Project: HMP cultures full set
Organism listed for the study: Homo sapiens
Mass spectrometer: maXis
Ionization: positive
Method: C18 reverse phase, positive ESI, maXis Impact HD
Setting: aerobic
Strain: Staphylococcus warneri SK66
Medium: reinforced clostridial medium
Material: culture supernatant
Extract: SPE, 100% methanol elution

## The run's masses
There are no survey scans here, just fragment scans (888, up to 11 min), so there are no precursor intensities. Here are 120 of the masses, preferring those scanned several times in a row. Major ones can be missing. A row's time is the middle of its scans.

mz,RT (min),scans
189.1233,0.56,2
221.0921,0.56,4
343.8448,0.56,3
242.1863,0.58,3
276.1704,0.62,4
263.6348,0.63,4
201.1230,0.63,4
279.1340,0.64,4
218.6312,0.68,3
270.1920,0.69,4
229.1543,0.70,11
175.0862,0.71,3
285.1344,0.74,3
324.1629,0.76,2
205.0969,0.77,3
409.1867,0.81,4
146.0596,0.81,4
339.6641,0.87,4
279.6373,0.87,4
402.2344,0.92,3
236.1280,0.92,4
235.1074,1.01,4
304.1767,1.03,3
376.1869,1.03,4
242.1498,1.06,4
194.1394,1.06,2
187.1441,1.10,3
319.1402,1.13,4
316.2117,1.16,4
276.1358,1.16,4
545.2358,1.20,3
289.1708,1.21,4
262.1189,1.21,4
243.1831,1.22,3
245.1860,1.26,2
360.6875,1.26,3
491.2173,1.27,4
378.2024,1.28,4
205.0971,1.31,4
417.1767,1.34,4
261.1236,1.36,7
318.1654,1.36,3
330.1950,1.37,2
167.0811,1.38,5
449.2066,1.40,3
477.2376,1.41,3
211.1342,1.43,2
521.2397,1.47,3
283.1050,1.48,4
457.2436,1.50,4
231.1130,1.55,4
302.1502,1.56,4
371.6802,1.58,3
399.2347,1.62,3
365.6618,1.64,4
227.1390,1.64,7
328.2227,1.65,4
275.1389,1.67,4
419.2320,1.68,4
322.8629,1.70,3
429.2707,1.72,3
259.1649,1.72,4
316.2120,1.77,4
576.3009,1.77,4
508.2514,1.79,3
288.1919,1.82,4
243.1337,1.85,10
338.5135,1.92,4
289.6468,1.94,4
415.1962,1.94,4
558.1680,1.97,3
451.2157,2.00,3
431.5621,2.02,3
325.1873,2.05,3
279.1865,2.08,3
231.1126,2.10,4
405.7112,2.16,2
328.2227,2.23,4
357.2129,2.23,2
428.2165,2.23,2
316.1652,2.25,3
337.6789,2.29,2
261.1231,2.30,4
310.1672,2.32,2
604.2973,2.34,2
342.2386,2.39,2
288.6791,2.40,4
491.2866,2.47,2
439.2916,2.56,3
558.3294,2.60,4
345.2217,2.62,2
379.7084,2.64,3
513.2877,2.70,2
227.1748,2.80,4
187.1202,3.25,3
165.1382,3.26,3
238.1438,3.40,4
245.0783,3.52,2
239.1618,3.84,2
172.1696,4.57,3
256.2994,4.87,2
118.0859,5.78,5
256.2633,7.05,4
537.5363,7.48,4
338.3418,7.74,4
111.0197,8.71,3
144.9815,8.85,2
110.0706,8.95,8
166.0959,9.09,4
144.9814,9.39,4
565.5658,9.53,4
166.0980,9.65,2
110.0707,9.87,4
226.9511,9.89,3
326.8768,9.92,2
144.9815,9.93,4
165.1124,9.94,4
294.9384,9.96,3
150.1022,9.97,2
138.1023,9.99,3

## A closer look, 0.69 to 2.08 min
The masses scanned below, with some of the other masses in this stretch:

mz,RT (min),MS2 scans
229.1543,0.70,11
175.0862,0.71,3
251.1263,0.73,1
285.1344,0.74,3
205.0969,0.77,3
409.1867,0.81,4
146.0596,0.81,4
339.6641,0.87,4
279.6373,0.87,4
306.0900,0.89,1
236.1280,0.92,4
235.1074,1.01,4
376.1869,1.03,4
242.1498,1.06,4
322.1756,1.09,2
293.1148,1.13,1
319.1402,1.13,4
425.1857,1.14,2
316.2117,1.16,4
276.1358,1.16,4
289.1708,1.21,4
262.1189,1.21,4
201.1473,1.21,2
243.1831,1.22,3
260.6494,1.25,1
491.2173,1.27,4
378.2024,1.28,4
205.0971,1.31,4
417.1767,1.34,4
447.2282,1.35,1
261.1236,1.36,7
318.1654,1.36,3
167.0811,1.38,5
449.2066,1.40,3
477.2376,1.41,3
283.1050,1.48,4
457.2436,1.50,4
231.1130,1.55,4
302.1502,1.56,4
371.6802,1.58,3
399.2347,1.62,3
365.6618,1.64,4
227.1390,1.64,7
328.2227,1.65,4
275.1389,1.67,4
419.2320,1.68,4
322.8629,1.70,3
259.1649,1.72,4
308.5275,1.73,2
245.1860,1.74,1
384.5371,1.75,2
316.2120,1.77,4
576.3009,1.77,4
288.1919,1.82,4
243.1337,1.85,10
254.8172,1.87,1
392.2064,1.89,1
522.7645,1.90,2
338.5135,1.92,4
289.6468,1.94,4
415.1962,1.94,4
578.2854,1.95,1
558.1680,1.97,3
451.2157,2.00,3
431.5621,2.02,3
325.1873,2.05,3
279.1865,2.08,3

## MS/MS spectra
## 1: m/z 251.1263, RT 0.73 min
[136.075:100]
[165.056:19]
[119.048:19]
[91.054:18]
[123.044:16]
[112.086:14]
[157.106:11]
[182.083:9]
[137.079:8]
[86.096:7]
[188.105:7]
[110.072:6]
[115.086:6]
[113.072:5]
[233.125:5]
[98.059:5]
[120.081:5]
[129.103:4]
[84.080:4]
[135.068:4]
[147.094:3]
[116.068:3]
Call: Fragments with one fitting formula: 115.086 C5H11N2O+, 91.054 C7H7+, 86.096 C5H12N+. Commonly read as 91.054 (benzyl or tropylium), though other structures fit. No formula scored well. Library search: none.

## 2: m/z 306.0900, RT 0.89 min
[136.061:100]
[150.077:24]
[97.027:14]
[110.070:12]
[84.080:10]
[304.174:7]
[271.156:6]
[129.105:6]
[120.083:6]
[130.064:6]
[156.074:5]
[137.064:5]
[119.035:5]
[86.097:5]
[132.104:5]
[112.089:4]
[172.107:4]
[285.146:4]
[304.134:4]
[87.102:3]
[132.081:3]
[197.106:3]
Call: Fragments with one fitting formula: 150.077 C6H8N5+, 136.061 C5H6N5+, 119.035 C5H3N4+, 110.070 C5H8N3+. Commonly read as 136.061 (protonated adenine), though other structures fit. No formula scored well. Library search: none.

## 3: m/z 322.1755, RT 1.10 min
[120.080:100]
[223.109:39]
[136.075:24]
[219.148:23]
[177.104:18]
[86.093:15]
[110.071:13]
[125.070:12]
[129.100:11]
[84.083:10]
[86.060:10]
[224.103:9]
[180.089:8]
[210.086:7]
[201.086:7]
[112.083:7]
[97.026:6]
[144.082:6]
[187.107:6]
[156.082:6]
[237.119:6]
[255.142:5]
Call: C16H24N3O4+; most likely C16H23N3O4 as [M+H]+. No structure assigned.
Possible structures for C16H23N3O4 [M+H]+ (probability): Phe-Val-Gly, CC(C)C(NC(=O)C(N)Cc1ccccc1)C(=O)NCC(=O)O 0.06; Phe-Gly-Val, CC(C)C(NC(=O)CNC(=O)C(N)Cc1ccccc1)C(=O)O 0.05; Val-Phe-Gly, CC(C)C(N)C(=O)NC(Cc1ccccc1)C(=O)NCC(=O)O 0.04; none of these 0.85
Peaks: m/z 224.103 C10H14N3O3+; m/z 223.109 C14H13N3+•; m/z 219.148 C13H19N2O+; m/z 210.086 C9H12N3O3+; m/z 201.086 C8H13N2O4+; m/z 187.107 C8H15N2O3+; m/z 136.075 C8H10NO+; m/z 125.070 C6H9N2O+; m/z 110.071 C5H8N3+; m/z 86.060 C4H8NO+

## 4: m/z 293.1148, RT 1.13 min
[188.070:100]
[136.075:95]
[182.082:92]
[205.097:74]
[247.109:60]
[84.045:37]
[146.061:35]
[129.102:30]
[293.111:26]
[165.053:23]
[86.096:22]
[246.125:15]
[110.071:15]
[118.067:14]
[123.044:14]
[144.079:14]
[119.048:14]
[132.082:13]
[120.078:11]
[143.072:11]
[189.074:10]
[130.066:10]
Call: Precursor loses CH2O2 to 247.109. Fragments with one fitting formula: 129.102 C6H13N2O+, 123.044 C7H7O2+, 110.071 C5H8N3+, 86.096 C5H12N+. Commonly read as 86.096 (leucine or isoleucine immonium), though other structures fit. No formula scored well. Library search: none.

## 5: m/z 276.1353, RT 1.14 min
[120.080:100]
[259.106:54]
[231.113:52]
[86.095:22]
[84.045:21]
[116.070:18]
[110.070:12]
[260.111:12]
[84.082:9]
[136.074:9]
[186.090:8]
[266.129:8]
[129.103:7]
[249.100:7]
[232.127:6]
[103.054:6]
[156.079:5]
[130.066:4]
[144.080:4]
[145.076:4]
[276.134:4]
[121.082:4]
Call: Precursor loses CH3NO to 231.113. Fragments with one fitting formula: 116.070 C5H10NO2+, 103.054 C8H7+. No formula scored well. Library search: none.

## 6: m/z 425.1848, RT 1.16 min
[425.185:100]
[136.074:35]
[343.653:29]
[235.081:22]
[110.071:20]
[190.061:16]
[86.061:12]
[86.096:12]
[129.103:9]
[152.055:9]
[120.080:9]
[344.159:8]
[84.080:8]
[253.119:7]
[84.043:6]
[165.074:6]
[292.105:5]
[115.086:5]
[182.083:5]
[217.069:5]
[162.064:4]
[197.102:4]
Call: Fragments with one fitting formula: 115.086 C5H11N2O+, 110.071 C5H8N3+, 86.096 C5H12N+, 84.080 C5H10N+. Commonly read as 110.071 (histidine immonium), 86.096 (leucine or isoleucine immonium), 84.080 (lysine or pipecolate immonium), though other structures fit. No formula scored well. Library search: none.

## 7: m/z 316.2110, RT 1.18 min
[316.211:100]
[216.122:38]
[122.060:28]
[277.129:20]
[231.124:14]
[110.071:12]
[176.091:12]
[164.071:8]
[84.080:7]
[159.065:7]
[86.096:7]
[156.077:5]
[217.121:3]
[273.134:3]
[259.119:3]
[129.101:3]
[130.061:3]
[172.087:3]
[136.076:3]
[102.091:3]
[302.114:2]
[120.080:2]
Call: Ion formula probably C16H30NO5+.
Possible structures for C16H29NO5 [M+H]+ (probability): COC(=O)CCC(=O)OCCN1C(C)(C)CC(O)CC1(C)C 0.24; C=C(CC(=O)OC)OOCCN1C(C)(C)CC(O)CC1(C)C 0.03; none of these 0.73
Peaks: m/z 316.211 C16H30NO5+ (precursor); m/z 217.121 C14H17O2+; m/z 216.122 C10H18NO4+; m/z 176.091 C7H14NO4+; m/z 164.071 C9H10NO2+; m/z 159.065 C7H11O4+; m/z 136.076 C8H10NO+; m/z 122.060 C7H8NO+; m/z 102.091 C5H12NO+; m/z 86.096 C5H12N+; m/z 84.080 C5H10N+

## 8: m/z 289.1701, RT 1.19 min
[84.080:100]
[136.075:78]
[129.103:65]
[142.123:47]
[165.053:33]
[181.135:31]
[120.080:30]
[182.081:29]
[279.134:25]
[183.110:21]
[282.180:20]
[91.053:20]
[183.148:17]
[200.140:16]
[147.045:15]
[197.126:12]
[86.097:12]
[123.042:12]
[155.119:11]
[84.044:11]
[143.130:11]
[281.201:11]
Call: Fragments with one fitting formula: 142.123 C8H16NO+, 84.044 C4H6NO+. No formula scored well. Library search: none.

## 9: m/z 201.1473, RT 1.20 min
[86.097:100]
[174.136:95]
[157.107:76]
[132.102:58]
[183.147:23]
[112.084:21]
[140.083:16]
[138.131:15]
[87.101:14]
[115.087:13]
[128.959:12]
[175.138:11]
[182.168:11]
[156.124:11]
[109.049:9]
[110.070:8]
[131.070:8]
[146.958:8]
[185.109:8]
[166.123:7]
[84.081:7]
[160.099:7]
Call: Precursor loses HCN to 174.136. Fragments with one fitting formula: 132.102 C6H14NO2+. No formula scored well. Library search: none.

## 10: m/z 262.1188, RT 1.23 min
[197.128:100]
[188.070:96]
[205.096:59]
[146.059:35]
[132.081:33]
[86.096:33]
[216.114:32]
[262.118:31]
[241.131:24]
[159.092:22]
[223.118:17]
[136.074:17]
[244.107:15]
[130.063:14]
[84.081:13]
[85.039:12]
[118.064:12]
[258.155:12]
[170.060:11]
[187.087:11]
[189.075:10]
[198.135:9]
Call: Composition C13H16N3O3+; not identified further. Class: Carboxylic acids and derivatives.
Peaks: m/z 262.118 C13H16N3O3+ (precursor); m/z 244.107 C13H14N3O2+; m/z 205.096 C11H13N2O2+; m/z 188.070 C11H10NO2+; m/z 187.087 C11H11N2O+; m/z 170.060 C11H8NO+; m/z 146.059 C9H8NO+; m/z 132.081 C9H10N+; m/z 118.064 C8H8N+; m/z 86.096 C5H12N+; m/z 85.039 C3H5N2O+; m/z 84.081 C5H10N+

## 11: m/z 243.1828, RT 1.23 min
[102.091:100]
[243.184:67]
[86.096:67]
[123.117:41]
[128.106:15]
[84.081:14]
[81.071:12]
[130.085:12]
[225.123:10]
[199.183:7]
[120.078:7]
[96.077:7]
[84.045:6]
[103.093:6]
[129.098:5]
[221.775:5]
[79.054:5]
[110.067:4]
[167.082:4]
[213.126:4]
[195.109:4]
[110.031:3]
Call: Fragments with one fitting formula: 123.117 C9H15+, 86.096 C5H12N+, 84.081 C5H10N+, 84.045 C4H6NO+. Commonly read as 86.096 (leucine or isoleucine immonium), though other structures fit. No formula scored well. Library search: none.

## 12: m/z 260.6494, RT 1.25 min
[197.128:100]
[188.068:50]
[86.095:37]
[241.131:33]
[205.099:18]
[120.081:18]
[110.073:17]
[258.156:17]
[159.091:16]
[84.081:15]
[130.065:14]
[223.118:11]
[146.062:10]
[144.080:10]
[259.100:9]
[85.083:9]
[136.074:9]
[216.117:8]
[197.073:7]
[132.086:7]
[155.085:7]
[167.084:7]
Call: No formula scored well. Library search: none.

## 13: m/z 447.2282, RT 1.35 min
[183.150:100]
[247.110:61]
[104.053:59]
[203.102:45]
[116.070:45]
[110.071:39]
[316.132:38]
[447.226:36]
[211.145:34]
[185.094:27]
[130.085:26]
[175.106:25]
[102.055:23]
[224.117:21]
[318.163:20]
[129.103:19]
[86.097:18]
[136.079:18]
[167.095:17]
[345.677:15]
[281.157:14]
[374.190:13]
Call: C19H35N4O6S+; most likely C19H34N4O6S as [M+H]+. No structure assigned.
Peaks: m/z 447.226 C19H35N4O6S+ (precursor); m/z 318.163 C17H24N3OS+; m/z 316.132 C13H22N3O4S+; m/z 247.110 C10H19N2O3S+; m/z 224.117 C14H14N3+; m/z 203.102 C8H15N2O4+; m/z 185.094 C11H11N3+•; m/z 136.079 C5H14NOS+; m/z 130.085 C6H12NO2+; m/z 116.070 C5H10NO2+; m/z 110.071 C5H8N3+; m/z 104.053 C4H10NS+; m/z 102.055 C4H8NO2+; m/z 86.097 C5H12N+

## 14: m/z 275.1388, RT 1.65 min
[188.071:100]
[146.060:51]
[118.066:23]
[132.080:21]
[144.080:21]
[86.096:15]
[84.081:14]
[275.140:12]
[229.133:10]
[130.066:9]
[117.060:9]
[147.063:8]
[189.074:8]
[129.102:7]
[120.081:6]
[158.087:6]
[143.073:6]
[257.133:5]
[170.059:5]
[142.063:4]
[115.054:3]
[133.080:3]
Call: C15H19N2O3+; most likely C15H18N2O3 as [M+H]+. No structure assigned. A better scan would help confirm this.
Possible structures for C15H18N2O3 [M+H]+ (probability): 3-(1H-indol-3-yl)-2-(2-methylpropanamido)propanoic acid, CC(C)C(=O)NC(Cc1c[nH]c2ccccc12)C(=O)O 0.34; none of these 0.66
Peaks: m/z 275.140 C15H19N2O3+ (precursor); m/z 229.133 C14H17N2O+; m/z 188.071 C11H10NO2+; m/z 170.059 C11H8NO+; m/z 146.060 C9H8NO+; m/z 144.080 C10H10N+; m/z 132.080 C9H10N+; m/z 129.102 C6H13N2O+; m/z 86.096 C5H12N+; m/z 84.081 C5H10N+

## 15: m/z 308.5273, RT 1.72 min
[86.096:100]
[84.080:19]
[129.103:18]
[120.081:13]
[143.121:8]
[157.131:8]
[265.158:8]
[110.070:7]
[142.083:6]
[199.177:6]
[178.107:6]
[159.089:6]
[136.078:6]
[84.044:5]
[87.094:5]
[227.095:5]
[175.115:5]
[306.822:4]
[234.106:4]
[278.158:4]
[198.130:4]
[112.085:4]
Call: Fragments with one fitting formula: 86.096 C5H12N+, 84.080 C5H10N+, 84.044 C4H6NO+. Commonly read as 86.096 (leucine or isoleucine immonium), 84.080 (lysine or pipecolate immonium), though other structures fit. No formula scored well. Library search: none.

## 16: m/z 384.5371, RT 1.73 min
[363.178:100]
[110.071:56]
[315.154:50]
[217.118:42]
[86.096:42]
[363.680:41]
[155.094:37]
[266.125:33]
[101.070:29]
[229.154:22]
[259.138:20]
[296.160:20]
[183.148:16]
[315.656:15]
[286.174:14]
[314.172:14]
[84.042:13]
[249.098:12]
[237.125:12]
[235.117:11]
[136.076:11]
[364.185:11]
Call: Fragments with one fitting formula: 110.071 C5H8N3+, 86.096 C5H12N+. Commonly read as 110.071 (histidine immonium), 86.096 (leucine or isoleucine immonium), though other structures fit. No formula scored well. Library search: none.

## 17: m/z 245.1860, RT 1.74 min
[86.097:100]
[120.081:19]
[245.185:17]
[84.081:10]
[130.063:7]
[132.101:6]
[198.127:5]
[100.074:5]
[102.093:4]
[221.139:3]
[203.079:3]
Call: C12H25N2O3+; most likely C12H24N2O3 as [M+H]+. No structure assigned. Class: Carboxylic acids and derivatives. A better scan would help confirm this.
Possible structures for C12H24N2O3 [M+H]+ (probability): Leucylleucine, CC(C)CC(N)C(=O)NC(CC(C)C)C(=O)O 0.22; H-Leu-Ile-OH, CCC(C)C(NC(=O)C(N)CC(C)C)C(=O)O 0.09; H-Ile-Leu-OH, CCC(C)C(N)C(=O)NC(CC(C)C)C(=O)O 0.03; none of these 0.66
Peaks: m/z 245.185 C12H25N2O3+ (precursor); m/z 132.101 C6H14NO2+; m/z 86.097 C5H12N+; m/z 84.081 C5H10N+

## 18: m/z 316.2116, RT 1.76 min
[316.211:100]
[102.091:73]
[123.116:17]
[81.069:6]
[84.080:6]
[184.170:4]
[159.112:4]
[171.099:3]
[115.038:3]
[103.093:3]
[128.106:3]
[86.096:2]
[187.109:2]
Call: C16H30NO5+; most likely C16H29NO5 as [M+H]+. No structure assigned. Class: Fatty Acyls.
Possible structures for C16H29NO5 [M+H]+ (probability): COC(=O)CCC(=O)OCCN1C(C)(C)CC(O)CC1(C)C 0.11; CC1(C)CC(OC(=O)CCCC(=O)O)CC(C)(C)N1CCO (in silico) 0.03; COC(=O)CCC(=O)OC1CC(C)(C)N(CCO)C(C)(C)C1 (in silico) 0.03; none of these 0.83
Peaks: m/z 316.211 C16H30NO5+ (precursor); m/z 184.170 C11H22NO+; m/z 128.106 C7H14NO+; m/z 123.116 C9H15+; m/z 102.091 C5H12NO+; m/z 84.080 C5H10N+; m/z 81.069 C6H9+

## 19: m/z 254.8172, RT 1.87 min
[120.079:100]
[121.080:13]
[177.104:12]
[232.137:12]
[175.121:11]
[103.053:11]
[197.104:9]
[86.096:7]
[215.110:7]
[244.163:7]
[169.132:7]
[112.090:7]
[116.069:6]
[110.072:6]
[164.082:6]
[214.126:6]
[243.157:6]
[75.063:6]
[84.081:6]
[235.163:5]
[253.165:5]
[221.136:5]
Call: No formula scored well. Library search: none.

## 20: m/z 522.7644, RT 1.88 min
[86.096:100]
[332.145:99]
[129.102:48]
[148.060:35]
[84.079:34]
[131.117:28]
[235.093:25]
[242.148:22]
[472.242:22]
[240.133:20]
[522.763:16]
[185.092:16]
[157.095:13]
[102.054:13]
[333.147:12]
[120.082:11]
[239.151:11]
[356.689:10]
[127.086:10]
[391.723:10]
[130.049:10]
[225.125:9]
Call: Fragments with one fitting formula: 148.060 C5H10NO4+, 131.117 C6H15N2O+, 130.049 C5H8NO3+, 129.102 C6H13N2O+, 127.086 C6H11N2O+, 86.096 C5H12N+. Commonly read as 86.096 (leucine or isoleucine immonium), though other structures fit. No formula scored well. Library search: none.

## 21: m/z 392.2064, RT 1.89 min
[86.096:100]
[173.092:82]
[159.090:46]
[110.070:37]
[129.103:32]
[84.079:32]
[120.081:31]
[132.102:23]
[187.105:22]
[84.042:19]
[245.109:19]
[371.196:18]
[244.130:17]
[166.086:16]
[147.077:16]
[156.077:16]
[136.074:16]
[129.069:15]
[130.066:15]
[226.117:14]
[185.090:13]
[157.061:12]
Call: Ion formula probably C21H30NO6+.

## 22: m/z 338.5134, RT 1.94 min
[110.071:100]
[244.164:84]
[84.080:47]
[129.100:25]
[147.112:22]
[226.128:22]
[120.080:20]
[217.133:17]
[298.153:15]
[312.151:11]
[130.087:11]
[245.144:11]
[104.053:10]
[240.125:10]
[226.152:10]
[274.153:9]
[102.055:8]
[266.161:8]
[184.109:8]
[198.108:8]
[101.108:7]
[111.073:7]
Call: Fragments with one fitting formula: 110.071 C5H8N3+, 102.055 C4H8NO2+, 84.080 C5H10N+. Commonly read as 110.071 (histidine immonium), 84.080 (lysine or pipecolate immonium), though other structures fit. No formula scored well. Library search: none.

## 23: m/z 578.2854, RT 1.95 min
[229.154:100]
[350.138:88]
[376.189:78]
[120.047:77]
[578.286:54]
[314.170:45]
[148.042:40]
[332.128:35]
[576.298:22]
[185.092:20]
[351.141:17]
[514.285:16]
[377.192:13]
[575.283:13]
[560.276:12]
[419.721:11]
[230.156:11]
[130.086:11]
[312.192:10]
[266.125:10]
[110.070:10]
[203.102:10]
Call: C24H44N5O9S+; most likely C24H43N5O9S as [M+H]+. No structure assigned.
Possible structures for C24H43N5O9S [M+H]+ (probability): CC(C)CC(NC(=O)C1CCCN1C(=O)C(CCS(C)=O)NC(=O)C(NC(=O)C(N)C(C)O)C(C)O)C(=O)O (in silico) 0.07; CCC(C)C(NC(=O)C1CCCN1C(=O)C(CCS(C)=O)NC(=O)C(NC(=O)C(N)C(C)O)C(C)O)C(=O)O (in silico) 0.03; none of these 0.90
Peaks: m/z 578.286 C24H44N5O9S+ (precursor); m/z 514.285 C23H40N5O8+; m/z 376.189 C16H30N3O5S+; m/z 332.128 C15H24O6S+•; m/z 314.170 C14H24N3O5+; m/z 266.125 C11H16N5O3+; m/z 229.154 C11H21N2O3+; m/z 203.102 C8H15N2O4+; m/z 185.092 C8H13N2O3+; m/z 148.042 C5H10NO2S+; m/z 130.086 C6H12NO2+; m/z 120.047 C4H10NOS+; m/z 110.070 C5H8N3+

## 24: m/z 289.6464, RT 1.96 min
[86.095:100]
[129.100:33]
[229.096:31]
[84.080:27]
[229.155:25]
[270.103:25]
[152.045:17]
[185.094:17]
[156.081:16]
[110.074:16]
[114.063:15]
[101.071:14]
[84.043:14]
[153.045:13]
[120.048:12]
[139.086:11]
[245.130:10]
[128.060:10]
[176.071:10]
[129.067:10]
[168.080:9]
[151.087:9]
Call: Fragments with one fitting formula: 84.080 C5H10N+. Commonly read as 84.080 (lysine or pipecolate immonium), though other structures fit. No formula scored well. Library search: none.

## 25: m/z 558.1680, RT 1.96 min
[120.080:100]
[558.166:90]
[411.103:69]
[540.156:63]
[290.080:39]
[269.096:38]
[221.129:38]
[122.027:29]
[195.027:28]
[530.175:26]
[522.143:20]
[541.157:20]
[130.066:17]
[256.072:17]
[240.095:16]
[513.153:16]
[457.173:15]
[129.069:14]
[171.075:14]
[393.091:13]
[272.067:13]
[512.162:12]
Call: C22H32N5O8S2+; most likely C22H31N5O8S2 as [M+H]+. No structure assigned.
Peaks: m/z 558.166 C22H32N5O8S2+ (precursor); m/z 540.156 C22H30N5O7S2+; m/z 512.162 C21H30N5O6S2+; m/z 457.173 C19H29N4O7S+; m/z 411.103 C18H23N2O5S2+; m/z 269.096 C8H17N2O8+; m/z 240.095 C6H18N5OS2+; m/z 195.027 C7H5N3O4+•; m/z 171.075 C5H9N5O2+•; m/z 129.069 C10H9+; m/z 122.027 C3H8NO2S+

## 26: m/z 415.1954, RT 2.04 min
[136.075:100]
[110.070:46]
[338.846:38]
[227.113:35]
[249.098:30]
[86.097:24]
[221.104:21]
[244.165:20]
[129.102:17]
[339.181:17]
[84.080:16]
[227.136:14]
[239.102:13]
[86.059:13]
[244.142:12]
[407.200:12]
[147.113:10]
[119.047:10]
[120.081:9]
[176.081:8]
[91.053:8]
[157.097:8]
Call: Fragments with one fitting formula: 157.097 C7H13N2O2+, 147.113 C6H15N2O2+, 136.075 C8H10NO+, 129.102 C6H13N2O+, 86.097 C5H12N+, 86.059 C4H8NO+, 84.080 C5H10N+. Commonly read as 136.075 (tyrosine immonium), 86.097 (leucine or isoleucine immonium), 84.080 (lysine or pipecolate immonium), though other structures fit. No formula scored well. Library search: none.

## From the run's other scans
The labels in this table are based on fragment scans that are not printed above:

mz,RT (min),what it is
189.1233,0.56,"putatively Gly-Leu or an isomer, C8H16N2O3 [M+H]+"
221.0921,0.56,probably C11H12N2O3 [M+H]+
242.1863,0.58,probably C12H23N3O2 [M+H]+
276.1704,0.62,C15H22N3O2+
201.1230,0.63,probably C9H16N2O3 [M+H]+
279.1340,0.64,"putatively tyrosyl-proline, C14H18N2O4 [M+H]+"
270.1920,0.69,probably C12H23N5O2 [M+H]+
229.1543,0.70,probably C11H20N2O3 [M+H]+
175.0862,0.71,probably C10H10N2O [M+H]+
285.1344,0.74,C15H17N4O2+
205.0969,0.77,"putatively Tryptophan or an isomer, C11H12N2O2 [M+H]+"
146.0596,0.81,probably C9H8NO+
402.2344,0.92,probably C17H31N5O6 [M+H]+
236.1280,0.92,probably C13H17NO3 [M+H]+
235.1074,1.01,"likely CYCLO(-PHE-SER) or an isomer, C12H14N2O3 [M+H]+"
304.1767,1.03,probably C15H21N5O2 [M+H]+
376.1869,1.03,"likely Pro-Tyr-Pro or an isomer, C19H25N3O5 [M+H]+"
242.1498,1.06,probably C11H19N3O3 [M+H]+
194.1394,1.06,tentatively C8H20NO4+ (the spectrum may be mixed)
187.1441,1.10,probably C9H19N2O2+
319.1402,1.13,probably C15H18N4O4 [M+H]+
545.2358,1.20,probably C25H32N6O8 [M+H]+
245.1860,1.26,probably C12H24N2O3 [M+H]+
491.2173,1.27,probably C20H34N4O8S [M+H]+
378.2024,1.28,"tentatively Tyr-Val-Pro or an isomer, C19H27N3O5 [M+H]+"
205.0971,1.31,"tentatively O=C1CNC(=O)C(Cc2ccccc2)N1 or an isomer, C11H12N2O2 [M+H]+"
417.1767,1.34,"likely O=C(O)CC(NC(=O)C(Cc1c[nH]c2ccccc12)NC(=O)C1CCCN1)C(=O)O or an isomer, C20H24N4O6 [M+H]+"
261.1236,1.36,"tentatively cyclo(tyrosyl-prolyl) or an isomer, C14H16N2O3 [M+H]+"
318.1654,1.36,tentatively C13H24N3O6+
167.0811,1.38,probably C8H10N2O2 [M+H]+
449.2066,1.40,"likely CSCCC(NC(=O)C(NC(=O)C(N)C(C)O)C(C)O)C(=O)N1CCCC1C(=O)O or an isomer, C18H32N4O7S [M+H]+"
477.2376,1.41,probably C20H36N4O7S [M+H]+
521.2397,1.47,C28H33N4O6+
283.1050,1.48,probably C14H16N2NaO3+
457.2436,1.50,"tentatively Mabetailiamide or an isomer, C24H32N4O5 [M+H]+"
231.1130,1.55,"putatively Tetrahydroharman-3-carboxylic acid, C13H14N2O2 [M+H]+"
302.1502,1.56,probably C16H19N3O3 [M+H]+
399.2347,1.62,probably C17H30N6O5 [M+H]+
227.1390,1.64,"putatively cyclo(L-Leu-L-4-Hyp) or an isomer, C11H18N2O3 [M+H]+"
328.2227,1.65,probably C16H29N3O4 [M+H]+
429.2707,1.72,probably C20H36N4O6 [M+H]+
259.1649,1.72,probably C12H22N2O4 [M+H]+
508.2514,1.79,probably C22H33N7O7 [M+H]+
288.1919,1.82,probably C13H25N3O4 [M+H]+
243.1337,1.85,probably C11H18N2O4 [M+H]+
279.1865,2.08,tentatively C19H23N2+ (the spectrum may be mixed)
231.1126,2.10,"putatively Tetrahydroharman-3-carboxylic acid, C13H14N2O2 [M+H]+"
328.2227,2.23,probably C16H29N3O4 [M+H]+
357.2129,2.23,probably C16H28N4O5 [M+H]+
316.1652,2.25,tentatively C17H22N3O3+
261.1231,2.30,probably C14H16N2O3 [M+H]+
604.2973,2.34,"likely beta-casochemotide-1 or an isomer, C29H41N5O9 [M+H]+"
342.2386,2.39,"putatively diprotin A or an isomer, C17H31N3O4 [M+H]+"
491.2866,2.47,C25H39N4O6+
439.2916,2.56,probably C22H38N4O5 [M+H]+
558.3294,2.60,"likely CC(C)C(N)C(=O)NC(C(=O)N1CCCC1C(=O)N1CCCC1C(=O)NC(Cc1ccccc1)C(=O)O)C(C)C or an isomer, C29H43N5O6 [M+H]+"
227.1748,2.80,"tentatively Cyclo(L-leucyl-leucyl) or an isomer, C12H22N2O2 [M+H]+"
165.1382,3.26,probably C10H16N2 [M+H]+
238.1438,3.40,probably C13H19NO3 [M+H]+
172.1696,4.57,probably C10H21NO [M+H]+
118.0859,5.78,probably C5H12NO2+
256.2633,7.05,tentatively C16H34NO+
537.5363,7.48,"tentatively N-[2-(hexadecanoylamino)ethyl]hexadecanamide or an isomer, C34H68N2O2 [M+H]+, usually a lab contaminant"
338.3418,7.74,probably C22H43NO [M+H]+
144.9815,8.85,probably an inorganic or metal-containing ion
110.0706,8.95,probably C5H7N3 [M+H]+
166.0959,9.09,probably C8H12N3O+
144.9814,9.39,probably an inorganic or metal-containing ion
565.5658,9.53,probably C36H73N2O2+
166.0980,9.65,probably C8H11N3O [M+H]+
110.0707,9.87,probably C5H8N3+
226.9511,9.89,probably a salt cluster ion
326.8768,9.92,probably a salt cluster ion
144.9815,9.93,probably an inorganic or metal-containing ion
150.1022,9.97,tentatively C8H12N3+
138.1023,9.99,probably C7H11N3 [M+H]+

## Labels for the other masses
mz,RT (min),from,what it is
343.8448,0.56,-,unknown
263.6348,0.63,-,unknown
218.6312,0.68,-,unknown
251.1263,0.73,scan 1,unknown
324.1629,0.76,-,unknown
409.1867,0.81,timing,probably [2M+H]+ of the molecule that gives 205.0969 (putatively Tryptophan or an isomer)
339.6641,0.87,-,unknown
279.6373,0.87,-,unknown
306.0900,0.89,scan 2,unknown
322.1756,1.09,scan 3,probably C16H23N3O4 [M+H]+
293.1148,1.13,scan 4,unknown
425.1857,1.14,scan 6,unknown
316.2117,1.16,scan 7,tentatively C16H30NO5+
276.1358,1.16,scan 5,unknown
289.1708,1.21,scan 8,unknown
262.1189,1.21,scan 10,C13H16N3O3+
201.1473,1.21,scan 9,unknown
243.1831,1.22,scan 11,unknown
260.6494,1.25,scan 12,unknown
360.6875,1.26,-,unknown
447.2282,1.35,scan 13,probably C19H34N4O6S [M+H]+
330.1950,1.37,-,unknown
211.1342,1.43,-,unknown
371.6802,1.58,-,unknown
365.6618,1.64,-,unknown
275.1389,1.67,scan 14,probably C15H18N2O3 [M+H]+
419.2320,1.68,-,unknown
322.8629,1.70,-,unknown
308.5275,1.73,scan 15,unknown
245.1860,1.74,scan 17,probably C12H24N2O3 [M+H]+
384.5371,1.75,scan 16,unknown
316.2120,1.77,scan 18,probably C16H29NO5 [M+H]+
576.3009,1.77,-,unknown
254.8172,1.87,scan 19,unknown
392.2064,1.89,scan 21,tentatively C21H30NO6+
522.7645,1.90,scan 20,unknown
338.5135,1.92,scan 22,unknown
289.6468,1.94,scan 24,unknown
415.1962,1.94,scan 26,unknown
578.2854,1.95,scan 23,probably C24H43N5O9S [M+H]+
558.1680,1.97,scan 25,probably C22H31N5O8S2 [M+H]+
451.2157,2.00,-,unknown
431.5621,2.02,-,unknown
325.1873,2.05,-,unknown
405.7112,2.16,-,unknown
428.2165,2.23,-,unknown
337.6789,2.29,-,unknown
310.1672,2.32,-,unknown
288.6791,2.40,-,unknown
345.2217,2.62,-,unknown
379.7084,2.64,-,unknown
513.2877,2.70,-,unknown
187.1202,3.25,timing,probably [M+Na]+ of the molecule that gives 165.1382 (C10H16N2)
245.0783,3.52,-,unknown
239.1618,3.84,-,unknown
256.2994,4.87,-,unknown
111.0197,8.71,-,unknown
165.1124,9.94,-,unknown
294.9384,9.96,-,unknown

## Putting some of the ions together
- At 0.77 min, 2 masses probably come from one molecule, putatively Tryptophan or an isomer (C11H12N2O2): 205.0969 [M+H]+ and 409.1867 [2M+H]+.
- At 3.26 min, 2 masses probably come from one molecule, C10H16N2: 165.1382 [M+H]+ and 187.1202 [M+Na]+.